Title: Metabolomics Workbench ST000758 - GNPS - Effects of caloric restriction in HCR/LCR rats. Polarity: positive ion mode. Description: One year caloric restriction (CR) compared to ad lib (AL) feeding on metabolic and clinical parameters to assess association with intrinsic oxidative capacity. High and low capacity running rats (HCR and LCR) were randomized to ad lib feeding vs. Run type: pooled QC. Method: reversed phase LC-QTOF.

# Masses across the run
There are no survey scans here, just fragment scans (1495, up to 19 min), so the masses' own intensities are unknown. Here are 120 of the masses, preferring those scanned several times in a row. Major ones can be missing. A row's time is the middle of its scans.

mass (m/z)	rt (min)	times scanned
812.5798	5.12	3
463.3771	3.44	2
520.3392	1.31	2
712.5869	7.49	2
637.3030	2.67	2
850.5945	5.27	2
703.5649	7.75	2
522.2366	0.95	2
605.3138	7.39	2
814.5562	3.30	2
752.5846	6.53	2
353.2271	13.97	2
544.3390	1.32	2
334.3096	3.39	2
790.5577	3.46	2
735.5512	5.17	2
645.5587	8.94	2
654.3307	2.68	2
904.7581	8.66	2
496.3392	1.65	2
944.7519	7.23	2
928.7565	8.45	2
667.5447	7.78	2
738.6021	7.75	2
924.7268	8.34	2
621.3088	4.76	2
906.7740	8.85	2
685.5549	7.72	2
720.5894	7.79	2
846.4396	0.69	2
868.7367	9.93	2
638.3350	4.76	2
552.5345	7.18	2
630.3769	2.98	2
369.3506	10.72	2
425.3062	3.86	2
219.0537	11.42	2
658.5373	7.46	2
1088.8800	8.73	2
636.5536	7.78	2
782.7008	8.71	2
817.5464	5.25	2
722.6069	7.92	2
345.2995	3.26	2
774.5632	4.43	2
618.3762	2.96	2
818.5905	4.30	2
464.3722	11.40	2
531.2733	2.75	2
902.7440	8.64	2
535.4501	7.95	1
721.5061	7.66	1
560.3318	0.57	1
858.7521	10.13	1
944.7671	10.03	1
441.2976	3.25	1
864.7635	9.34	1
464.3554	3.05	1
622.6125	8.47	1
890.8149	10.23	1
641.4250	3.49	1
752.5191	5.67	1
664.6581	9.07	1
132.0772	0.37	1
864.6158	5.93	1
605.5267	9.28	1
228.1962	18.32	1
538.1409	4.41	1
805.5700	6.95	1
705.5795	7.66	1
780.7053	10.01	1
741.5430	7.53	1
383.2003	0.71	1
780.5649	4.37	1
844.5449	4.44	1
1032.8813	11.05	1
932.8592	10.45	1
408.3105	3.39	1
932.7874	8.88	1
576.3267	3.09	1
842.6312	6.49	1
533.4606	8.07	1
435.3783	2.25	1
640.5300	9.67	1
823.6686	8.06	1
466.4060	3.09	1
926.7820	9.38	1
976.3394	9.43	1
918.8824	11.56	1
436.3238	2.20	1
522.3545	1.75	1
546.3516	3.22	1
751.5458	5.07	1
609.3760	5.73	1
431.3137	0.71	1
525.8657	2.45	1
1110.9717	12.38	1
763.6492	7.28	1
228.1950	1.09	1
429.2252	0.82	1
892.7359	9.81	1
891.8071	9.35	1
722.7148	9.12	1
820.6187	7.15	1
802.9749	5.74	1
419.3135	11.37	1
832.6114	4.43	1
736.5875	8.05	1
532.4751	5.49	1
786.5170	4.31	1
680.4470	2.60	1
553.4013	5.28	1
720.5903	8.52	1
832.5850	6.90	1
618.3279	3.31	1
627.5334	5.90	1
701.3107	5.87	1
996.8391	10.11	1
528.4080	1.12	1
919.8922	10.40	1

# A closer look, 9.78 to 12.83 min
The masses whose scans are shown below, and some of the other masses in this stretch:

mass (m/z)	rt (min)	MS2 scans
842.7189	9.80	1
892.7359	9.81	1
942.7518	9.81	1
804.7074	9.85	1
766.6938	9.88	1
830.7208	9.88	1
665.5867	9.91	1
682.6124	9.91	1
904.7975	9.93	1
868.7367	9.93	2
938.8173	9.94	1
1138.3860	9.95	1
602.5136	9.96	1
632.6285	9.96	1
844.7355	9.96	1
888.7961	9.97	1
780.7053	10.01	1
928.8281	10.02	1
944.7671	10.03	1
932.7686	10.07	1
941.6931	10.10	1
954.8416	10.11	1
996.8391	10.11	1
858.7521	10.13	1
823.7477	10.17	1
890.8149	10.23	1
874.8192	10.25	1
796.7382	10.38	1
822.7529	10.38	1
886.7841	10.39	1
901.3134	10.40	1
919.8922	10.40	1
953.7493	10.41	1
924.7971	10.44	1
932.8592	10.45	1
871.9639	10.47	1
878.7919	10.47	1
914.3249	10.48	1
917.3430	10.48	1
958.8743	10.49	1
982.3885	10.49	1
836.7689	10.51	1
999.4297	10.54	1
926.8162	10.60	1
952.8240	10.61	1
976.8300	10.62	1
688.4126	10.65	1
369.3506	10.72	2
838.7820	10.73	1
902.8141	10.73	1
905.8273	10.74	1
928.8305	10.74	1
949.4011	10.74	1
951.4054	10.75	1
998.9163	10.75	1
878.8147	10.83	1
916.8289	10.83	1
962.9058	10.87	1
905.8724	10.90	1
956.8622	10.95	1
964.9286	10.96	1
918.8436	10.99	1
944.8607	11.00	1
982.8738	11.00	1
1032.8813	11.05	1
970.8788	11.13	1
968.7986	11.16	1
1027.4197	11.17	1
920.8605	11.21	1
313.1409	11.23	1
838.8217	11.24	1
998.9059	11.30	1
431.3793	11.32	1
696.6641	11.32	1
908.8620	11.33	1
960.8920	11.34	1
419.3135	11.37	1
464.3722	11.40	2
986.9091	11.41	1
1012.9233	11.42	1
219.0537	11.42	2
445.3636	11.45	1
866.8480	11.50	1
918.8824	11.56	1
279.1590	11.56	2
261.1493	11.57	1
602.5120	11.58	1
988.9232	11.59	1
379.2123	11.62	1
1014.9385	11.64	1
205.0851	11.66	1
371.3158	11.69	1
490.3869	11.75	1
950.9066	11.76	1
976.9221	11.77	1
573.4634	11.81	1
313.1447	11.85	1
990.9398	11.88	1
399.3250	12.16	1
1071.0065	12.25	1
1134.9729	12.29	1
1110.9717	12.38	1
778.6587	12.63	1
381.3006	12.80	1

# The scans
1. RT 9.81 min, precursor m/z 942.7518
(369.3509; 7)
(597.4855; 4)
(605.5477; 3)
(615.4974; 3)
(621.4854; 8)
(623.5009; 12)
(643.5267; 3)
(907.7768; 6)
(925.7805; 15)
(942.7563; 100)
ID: Level 3: TG 58:11 | C61H96O6 | [M+NH4]+.
Annotated peaks: 369.3509: C27H45+ | 597.4855: C39H65O4+ | 605.5477: C39H73O4+ | 615.4974: C39H67O5+ | 621.4854: C41H65O4+ | 623.5009: C41H67O4+ | 643.5267: C41H71O5+ | 942.7563: precursor

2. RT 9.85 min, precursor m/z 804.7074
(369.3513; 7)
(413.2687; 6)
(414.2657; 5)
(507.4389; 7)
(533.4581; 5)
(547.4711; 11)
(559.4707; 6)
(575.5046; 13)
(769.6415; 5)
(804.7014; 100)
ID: The ion is best explained as C50H94NO6+.
Annotated peaks: 369.3513: C27H45+ | 413.2687: C26H37O4+ | 507.4389: C32H59O4+ | 533.4581: C34H61O4+ | 547.4711: C35H63O4+ | 559.4707: C36H63O4+ | 575.5046: C37H67O4+ | 804.7014: precursor

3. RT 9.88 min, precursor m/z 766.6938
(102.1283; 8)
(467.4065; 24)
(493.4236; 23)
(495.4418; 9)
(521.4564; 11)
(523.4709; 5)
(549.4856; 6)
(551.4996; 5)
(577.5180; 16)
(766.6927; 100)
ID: Ion formula C47H92NO6+; adduct and structure open. Class: Glycerolipids.
Annotated peaks: 493.4236: C31H57O4+ | 495.4418: C31H59O4+ | 521.4564: C33H61O4+ | 523.4709: C33H63O4+ | 549.4856: C35H65O4+ | 577.5180: C37H69O4+ | 766.6927: precursor

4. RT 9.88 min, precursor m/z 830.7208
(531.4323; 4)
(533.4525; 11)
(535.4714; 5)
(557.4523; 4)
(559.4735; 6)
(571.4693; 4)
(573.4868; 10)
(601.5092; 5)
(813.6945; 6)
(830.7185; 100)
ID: Ion formula C52H96NO6+; adduct and structure open.
Annotated peaks: 531.4323: C33H57NO4+• | 535.4714: C34H63O4+ | 559.4735: C36H63O4+ | 571.4693: C37H63O4+ | 573.4868: C37H65O4+ | 601.5092: C38H67NO4+• | 813.6945: C52H93O6+ (NH3 lost) | 830.7185: precursor

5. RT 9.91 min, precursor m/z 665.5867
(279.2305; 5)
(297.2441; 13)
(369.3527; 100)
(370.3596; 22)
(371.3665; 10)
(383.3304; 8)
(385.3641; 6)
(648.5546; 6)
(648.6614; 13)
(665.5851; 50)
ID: Lipid CE 18:2;O (C45H76O3, [M+H]+); chains and positions are not fixed.
Annotated peaks: 279.2305: C18H31O2+ | 297.2441: C18H33O3+ | 369.3527: C27H45+ | 370.3596: C27H46+• | 371.3665: C27H47+ | 383.3304: C27H43O+ | 665.5851: precursor

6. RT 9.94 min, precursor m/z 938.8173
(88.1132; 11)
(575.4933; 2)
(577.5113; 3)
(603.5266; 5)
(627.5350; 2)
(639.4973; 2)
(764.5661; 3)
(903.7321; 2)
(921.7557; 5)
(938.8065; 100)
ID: Tentative composition C60H108NO6+.
Annotated peaks: 575.4933: C36H65NO4+• | 603.5266: C38H69NO4+• | 627.5350: C41H71O4+ | 639.4973: C41H67O5+

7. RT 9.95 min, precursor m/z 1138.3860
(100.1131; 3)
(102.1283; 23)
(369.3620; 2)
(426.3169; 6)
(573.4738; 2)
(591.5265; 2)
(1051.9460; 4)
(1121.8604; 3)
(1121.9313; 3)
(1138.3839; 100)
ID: Low-mass fragments fit 102.1283 C6H16N+, 100.1131 C6H14N+.

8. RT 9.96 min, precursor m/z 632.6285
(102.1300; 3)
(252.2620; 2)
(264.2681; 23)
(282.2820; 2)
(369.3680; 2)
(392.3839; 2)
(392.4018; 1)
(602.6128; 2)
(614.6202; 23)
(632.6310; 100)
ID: Tentative composition C42H82NO2+. A better scan would help confirm this.

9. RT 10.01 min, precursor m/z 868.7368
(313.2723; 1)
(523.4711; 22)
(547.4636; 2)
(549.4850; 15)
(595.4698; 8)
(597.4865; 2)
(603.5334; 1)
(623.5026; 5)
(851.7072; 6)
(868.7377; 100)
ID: Level 3: TG 52:6 | C55H94O6 | [M+NH4]+. Sum composition; the individual chains are not resolved.
Annotated peaks: 313.2723: C19H37O3+ | 523.4711: C33H63O4+ | 547.4636: C34H61NO4+• | 549.4850: C35H65O4+ | 595.4698: C39H63O4+ | 597.4865: C39H65O4+ | 603.5334: C39H71O4+ | 623.5026: C41H67O4+ | 868.7377: precursor

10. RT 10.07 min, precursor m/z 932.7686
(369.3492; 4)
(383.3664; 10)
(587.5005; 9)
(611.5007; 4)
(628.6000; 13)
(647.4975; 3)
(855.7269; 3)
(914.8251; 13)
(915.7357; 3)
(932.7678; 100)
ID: Tentative composition C60H102NO6+. Class: Glycerolipids.
Annotated peaks: 383.3664: C28H47+ | 587.5005: C38H67O4+ | 611.5007: C40H67O4+ | 855.7269: C58H95O4+ (C2H7NO2 lost) | 932.7678: precursor

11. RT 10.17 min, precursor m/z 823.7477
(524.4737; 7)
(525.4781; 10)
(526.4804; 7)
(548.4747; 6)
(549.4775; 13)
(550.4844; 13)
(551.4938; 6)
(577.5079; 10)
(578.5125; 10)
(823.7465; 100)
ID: Tentative composition C50H99N2O6+.
Annotated peaks: 526.4804: C32H64NO4+ | 549.4775: C34H63NO4+• | 550.4844: C34H64NO4+ | 577.5079: C36H67NO4+• | 578.5125: C36H68NO4+ | 823.7465: precursor

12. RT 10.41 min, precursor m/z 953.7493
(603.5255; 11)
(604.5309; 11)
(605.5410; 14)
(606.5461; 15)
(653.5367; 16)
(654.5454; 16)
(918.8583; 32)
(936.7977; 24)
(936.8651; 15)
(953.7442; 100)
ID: Ion formula C61H102NaO6+; adduct and structure open. This ion alone may not settle the call.

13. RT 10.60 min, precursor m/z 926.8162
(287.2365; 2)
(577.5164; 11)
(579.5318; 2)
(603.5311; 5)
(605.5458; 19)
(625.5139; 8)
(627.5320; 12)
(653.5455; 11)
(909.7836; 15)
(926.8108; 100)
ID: The ion is best explained as C59H108NO6+.
Annotated peaks: 287.2365: C20H31O+ | 577.5164: C37H69O4+ | 627.5320: C41H71O4+ | 926.8108: precursor

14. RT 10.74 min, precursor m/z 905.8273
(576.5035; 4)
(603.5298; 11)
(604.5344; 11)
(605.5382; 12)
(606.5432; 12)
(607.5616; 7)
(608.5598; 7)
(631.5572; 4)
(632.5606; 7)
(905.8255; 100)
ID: Tentative composition C57H110NO6+. The selected precursor is its M+1 isotope peak.

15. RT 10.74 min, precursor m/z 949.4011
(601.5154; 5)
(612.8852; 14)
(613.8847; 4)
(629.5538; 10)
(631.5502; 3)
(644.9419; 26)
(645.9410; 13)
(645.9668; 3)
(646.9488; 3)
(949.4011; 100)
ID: Unassigned.

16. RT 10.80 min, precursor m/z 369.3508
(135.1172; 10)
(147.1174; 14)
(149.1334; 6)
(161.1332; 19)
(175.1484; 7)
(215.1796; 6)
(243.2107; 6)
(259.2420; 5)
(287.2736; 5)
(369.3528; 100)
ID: Ion formula C27H45+; adduct and structure open.
Annotated peaks: 135.1172: C10H15+ | 147.1174: C11H15+ | 149.1334: C11H17+ | 161.1332: C12H17+ | 175.1484: C13H19+ | 215.1796: C16H23+ | 243.2107: C18H27+ | 259.2420: C19H31+ | 287.2736: C21H35+ (C6H10 lost) | 369.3528: precursor

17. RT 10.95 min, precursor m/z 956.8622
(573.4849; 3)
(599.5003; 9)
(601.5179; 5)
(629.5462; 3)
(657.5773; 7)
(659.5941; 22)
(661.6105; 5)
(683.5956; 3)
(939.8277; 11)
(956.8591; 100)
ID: Ion formula C61H114NO6+; adduct and structure open.
Annotated peaks: 573.4849: C37H65O4+ | 601.5179: C39H69O4+ | 659.5941: C43H79O4+ | 661.6105: C43H81O4+ | 683.5956: C45H79O4+ | 956.8591: precursor

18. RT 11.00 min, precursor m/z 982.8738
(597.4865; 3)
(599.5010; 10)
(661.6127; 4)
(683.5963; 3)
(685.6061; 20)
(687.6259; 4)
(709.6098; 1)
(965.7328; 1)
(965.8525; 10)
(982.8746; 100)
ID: Level 3: TG 60:5 | C63H112O6 | [M+NH4]+.
Annotated peaks: 597.4865: C39H65O4+ | 599.5010: C39H67O4+ | 661.6127: C43H81O4+ | 683.5963: C45H79O4+ | 687.6259: C45H83O4+ | 709.6098: C47H81O4+ | 965.8525: C63H113O6+ (NH3 lost) | 982.8746: precursor

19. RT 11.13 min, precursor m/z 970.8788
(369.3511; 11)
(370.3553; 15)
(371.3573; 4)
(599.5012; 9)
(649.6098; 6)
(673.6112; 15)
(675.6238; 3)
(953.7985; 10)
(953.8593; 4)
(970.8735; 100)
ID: Formula only (level 4): ion C62H116NO6+; adduct uncertain.
Annotated peaks: 369.3511: C27H45+ | 599.5012: C39H67O4+ | 649.6098: C42H81O4+ | 673.6112: C44H81O4+ | 953.8593: C62H113O6+ (NH3 lost) | 970.8735: precursor

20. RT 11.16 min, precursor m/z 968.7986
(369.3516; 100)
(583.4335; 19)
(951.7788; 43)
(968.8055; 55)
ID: Tentative composition C64H106NO5+.
Annotated peaks: 369.3516: C27H45+ | 583.4335: C37H59O5+ | 951.7788: C64H103O5+ (NH3 lost) | 968.8055: precursor

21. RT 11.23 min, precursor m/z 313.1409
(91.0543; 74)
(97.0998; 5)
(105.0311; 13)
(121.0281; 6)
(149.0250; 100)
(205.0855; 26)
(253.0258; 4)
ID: Tentative composition C19H21O4+. A better scan would help confirm this.

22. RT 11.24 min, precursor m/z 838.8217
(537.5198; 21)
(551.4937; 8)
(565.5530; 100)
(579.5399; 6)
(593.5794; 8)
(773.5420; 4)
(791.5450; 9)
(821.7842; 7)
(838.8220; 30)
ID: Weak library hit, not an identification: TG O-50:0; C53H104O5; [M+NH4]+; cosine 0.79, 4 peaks.

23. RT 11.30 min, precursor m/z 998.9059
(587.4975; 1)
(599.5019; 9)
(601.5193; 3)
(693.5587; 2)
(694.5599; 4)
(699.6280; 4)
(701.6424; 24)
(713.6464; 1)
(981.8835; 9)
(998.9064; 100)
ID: triacylglycerol; TG 61:4; C64H116O6; [M+NH4]+.
Annotated peaks: 599.5019: C39H67O4+ | 601.5193: C39H69O4+ | 699.6280: C46H83O4+ | 701.6424: C46H85O4+ | 713.6464: C47H85O4+ | 981.8835: C64H117O6+ (NH3 lost) | 998.9064: precursor

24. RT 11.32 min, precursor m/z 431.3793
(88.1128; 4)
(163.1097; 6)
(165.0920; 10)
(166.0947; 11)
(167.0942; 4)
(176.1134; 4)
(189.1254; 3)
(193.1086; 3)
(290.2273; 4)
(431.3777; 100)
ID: Low-mass fragments fit 165.0920 C10H13O2+, 88.1128 C5H14N+.

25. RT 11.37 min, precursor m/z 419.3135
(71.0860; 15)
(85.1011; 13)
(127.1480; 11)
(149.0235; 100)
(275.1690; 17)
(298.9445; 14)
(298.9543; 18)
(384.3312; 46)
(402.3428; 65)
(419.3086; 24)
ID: Ion C26H43O4+, likely [M+H]+ of C26H42O4; structure open.

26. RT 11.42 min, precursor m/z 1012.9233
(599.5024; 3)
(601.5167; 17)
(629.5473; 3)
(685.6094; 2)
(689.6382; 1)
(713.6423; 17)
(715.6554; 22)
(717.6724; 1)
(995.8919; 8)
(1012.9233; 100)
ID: Ion formula C65H122NO6+; adduct and structure open. Class: Glycerolipids.
Annotated peaks: 599.5024: C39H67O4+ | 601.5167: C39H69O4+ | 629.5473: C41H73O4+ | 713.6423: C47H85O4+ | 717.6724: C47H89O4+ | 1012.9233: precursor

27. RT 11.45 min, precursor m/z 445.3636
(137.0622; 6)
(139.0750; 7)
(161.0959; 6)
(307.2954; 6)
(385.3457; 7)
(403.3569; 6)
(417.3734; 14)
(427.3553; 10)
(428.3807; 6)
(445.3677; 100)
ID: Ion formula C29H49O3+; adduct and structure open. A better scan would help confirm this.

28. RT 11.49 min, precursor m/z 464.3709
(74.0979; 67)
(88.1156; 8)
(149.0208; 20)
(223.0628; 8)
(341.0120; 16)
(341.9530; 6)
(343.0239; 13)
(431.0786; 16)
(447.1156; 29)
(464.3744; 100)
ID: Tentative composition C28H50NO4+. A better scan would help confirm this.

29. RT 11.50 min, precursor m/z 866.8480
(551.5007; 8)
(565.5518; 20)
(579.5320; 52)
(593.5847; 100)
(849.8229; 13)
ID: Tentative composition C55H112NO5+.
Annotated peaks: 593.5847: C39H77O3+ | 849.8229: C55H109O5+ (NH3 lost)

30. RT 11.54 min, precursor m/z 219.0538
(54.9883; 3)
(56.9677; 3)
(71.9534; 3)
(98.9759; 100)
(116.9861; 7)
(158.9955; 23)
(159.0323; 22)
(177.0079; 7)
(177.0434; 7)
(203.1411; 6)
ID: Reads as metal adduct ion.

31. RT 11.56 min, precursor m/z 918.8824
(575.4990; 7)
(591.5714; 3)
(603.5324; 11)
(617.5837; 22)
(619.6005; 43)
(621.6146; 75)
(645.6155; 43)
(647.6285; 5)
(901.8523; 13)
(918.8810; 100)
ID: Ion formula C59H116NO5+; adduct and structure open.
Annotated peaks: 591.5714: C39H75O3+ | 617.5837: C41H77O3+ | 619.6005: C41H79O3+ | 645.6155: C43H81O3+ | 918.8810: precursor

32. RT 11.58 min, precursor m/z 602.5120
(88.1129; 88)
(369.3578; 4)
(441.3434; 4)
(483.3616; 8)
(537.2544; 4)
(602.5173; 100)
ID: Tentative composition C38H68NO4+.
Annotated peaks: 88.1129: C5H14N+ | 602.5173: precursor
Candidates, with the chance of each: CCCCCCCCCCCCCCCCCCCCCCCCCCCCCc1cc(=O)c2c(O)cc(O)cc2o1 as [M+NH4]+: 0.11 | CCCCCNC(=O)CCCCCCCCCCCCCOC1CC2(C)C(O)CCC2C2CCC3CC(=O)CCC3(C)C12 as [M+H]+: 0.04 | CCCCCNC(=O)CCCCCCCCCCCCCOC1(O)CCC2C3CCC4CC(=O)CCC4(C)C3CCC21C as [M+H]+: 0.04 | other: 0.81

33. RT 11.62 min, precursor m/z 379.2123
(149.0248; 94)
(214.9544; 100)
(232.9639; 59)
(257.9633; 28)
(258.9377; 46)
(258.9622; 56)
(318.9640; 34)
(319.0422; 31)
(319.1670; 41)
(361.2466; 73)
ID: Not annotated.

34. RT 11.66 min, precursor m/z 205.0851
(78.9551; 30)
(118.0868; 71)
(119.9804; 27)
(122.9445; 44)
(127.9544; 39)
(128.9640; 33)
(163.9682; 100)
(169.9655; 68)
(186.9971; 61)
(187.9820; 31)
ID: Not annotated.

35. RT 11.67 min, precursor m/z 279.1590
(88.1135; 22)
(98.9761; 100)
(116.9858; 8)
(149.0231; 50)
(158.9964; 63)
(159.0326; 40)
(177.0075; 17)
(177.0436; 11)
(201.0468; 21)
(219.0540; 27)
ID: Likely calcium adduct ion: CaC10H27N2O4+.

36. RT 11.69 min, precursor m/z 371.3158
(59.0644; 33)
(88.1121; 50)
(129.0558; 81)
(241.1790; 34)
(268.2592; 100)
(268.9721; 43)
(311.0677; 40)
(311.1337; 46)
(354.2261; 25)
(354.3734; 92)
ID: Tentative composition C22H43O4+. A better scan would help confirm this.

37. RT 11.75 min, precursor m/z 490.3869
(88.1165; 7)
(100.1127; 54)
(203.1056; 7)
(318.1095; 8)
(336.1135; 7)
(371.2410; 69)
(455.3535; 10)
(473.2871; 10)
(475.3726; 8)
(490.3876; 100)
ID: Losses from the precursor: H2O + NH3 to 455.3535. Low-mass fragments fit 100.1127 C6H14N+.

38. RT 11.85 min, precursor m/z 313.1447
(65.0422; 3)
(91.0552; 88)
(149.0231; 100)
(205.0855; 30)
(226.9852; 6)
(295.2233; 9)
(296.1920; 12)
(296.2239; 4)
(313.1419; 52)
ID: Likely Benzyl butyl phthalate, CCCCOC(=O)c1ccccc1C(=O)OCc1ccccc1 or a close isomer (C19H20O4, [M+H]+).
Annotated peaks: 91.0552: C7H7+ | 149.0231: C8H5O3+ | 205.0855: C12H13O3+ | 313.1419: precursor
Candidates for C19H20O4 [M+H]+, with the chance of each: Benzyl butyl phthalate, CCCCOC(=O)c1ccccc1C(=O)OCc1ccccc1: 0.44 | other: 0.56

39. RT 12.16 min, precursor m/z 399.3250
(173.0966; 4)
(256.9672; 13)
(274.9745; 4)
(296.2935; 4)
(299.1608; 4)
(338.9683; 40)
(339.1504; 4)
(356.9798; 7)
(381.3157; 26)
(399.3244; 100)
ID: Losses from the precursor: H2O to 381.3157.

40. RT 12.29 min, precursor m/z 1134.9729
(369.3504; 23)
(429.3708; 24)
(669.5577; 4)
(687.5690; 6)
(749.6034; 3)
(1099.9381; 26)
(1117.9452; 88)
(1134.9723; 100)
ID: Tentative composition C71H133KNO6+. This ion alone may not settle the call.
Annotated peaks: 369.3504: C27H45+ | 429.3708: C29H49O2+ | 669.5577: C42H78KO3+ | 687.5690: C42H80KO4+ | 1099.9381: C71H128KO5+ (H2O + NH3 lost) | 1117.9452: C71H130KO6+ (NH3 lost) | 1134.9723: precursor

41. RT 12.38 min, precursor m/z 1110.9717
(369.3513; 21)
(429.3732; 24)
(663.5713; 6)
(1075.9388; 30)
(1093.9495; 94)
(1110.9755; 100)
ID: Losses from the precursor: NH3 to 1093.9495, H2O + NH3 to 1075.9388.

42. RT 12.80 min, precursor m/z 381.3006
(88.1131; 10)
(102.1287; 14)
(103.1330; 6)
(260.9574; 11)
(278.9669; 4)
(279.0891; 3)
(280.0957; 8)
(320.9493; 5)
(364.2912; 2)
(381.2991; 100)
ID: Low-mass fragments fit 102.1287 C6H16N+, 88.1131 C5H14N+.

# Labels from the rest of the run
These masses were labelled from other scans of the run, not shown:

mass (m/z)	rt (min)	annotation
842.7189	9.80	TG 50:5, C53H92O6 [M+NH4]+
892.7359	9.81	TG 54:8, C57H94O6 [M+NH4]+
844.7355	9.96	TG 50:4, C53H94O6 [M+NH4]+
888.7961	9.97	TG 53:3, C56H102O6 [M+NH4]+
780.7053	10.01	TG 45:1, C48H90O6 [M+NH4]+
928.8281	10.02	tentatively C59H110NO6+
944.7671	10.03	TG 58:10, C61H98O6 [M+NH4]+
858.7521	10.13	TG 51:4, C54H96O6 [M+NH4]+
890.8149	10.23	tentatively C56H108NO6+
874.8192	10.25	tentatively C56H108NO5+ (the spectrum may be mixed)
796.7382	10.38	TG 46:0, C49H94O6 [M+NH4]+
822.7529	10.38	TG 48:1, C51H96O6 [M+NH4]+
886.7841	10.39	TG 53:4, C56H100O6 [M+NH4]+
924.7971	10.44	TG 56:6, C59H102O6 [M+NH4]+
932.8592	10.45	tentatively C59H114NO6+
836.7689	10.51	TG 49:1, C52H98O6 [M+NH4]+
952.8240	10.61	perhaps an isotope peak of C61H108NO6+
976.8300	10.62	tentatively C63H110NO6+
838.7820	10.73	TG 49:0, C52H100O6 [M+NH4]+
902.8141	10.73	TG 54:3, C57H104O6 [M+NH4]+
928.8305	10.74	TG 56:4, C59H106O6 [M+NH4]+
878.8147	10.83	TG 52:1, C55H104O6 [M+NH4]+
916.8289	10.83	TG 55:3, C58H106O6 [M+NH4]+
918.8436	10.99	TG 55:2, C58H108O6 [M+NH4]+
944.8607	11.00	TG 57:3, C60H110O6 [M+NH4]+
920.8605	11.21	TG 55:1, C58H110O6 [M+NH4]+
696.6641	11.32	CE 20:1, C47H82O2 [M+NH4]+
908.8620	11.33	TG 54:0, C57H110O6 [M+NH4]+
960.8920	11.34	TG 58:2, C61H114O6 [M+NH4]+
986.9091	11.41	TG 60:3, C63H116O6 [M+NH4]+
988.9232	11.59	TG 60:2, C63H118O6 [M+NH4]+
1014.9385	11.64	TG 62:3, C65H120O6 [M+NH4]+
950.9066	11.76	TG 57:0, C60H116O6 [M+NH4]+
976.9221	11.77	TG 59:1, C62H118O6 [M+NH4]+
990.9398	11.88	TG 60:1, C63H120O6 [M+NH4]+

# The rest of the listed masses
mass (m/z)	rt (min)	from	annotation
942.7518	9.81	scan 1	TG 58:11, C61H96O6 [M+NH4]+
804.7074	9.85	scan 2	C50H94NO6+
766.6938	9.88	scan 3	C47H92NO6+
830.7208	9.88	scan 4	C52H96NO6+
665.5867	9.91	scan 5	CE 18:2;O, C45H76O3 [M+H]+
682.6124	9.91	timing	probably [M+NH4]+ of the molecule that gives 665.5867 (CE 18:2;O)
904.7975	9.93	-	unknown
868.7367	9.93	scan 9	TG 52:6, C55H94O6 [M+NH4]+
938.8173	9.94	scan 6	tentatively C60H108NO6+
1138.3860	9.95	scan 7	unknown
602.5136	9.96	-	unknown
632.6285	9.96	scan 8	tentatively C42H82NO2+
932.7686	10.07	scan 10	tentatively C60H102NO6+
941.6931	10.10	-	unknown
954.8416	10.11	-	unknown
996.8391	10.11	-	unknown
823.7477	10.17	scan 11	tentatively C50H99N2O6+
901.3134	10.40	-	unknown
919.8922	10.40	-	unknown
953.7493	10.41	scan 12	probably C61H102NaO6+
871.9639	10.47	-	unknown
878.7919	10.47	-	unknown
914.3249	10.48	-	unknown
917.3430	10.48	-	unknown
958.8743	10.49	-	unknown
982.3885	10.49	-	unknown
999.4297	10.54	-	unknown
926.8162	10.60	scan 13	C59H108NO6+
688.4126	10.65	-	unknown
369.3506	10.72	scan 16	C27H45+
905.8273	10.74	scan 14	perhaps an isotope peak of C57H110NO6+
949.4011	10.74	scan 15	unknown
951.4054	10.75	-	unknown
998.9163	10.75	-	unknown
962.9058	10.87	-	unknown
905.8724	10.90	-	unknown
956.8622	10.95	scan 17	C61H114NO6+
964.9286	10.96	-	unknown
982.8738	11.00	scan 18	TG 60:5, C63H112O6 [M+NH4]+
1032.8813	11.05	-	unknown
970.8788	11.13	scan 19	C62H116NO6+
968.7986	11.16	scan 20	tentatively C64H106NO5+
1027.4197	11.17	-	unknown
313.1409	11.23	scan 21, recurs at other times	tentatively C19H21O4+ (perhaps background, or a peak's tail)
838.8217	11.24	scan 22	unknown
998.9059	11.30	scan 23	TG 61:4, C64H116O6 [M+NH4]+
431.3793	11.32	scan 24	unknown
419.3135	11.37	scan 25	probably C26H42O4 [M+H]+
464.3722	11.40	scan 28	tentatively C28H50NO4+
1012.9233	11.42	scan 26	C65H122NO6+
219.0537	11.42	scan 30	probably a metal adduct ion
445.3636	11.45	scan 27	probably C29H49O3+
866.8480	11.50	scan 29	tentatively C55H112NO5+
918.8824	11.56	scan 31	C59H116NO5+
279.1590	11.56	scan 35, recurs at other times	probably a calcium adduct ion (perhaps background, or a peak's tail)
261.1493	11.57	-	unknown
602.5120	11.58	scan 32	tentatively C38H68NO4+
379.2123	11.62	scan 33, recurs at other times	unknown (perhaps background, or a peak's tail)
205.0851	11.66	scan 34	unknown
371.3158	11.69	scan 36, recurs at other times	tentatively C22H43O4+ (perhaps background, or a peak's tail)
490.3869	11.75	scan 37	unknown
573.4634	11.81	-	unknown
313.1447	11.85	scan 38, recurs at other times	likely Benzyl butyl phthalate or an isomer, C19H20O4 [M+H]+, usually a lab contaminant (perhaps background, or a peak's tail)
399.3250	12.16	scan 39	unknown
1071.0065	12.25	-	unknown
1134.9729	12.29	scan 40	tentatively C71H133KNO6+
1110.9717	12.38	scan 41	unknown
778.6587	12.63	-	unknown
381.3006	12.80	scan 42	unknown

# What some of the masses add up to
- At 9.91 min, 2 masses probably come from one molecule, CE 18:2;O (C45H76O3): 665.5867 [M+H]+ and 682.6124 [M+NH4]+.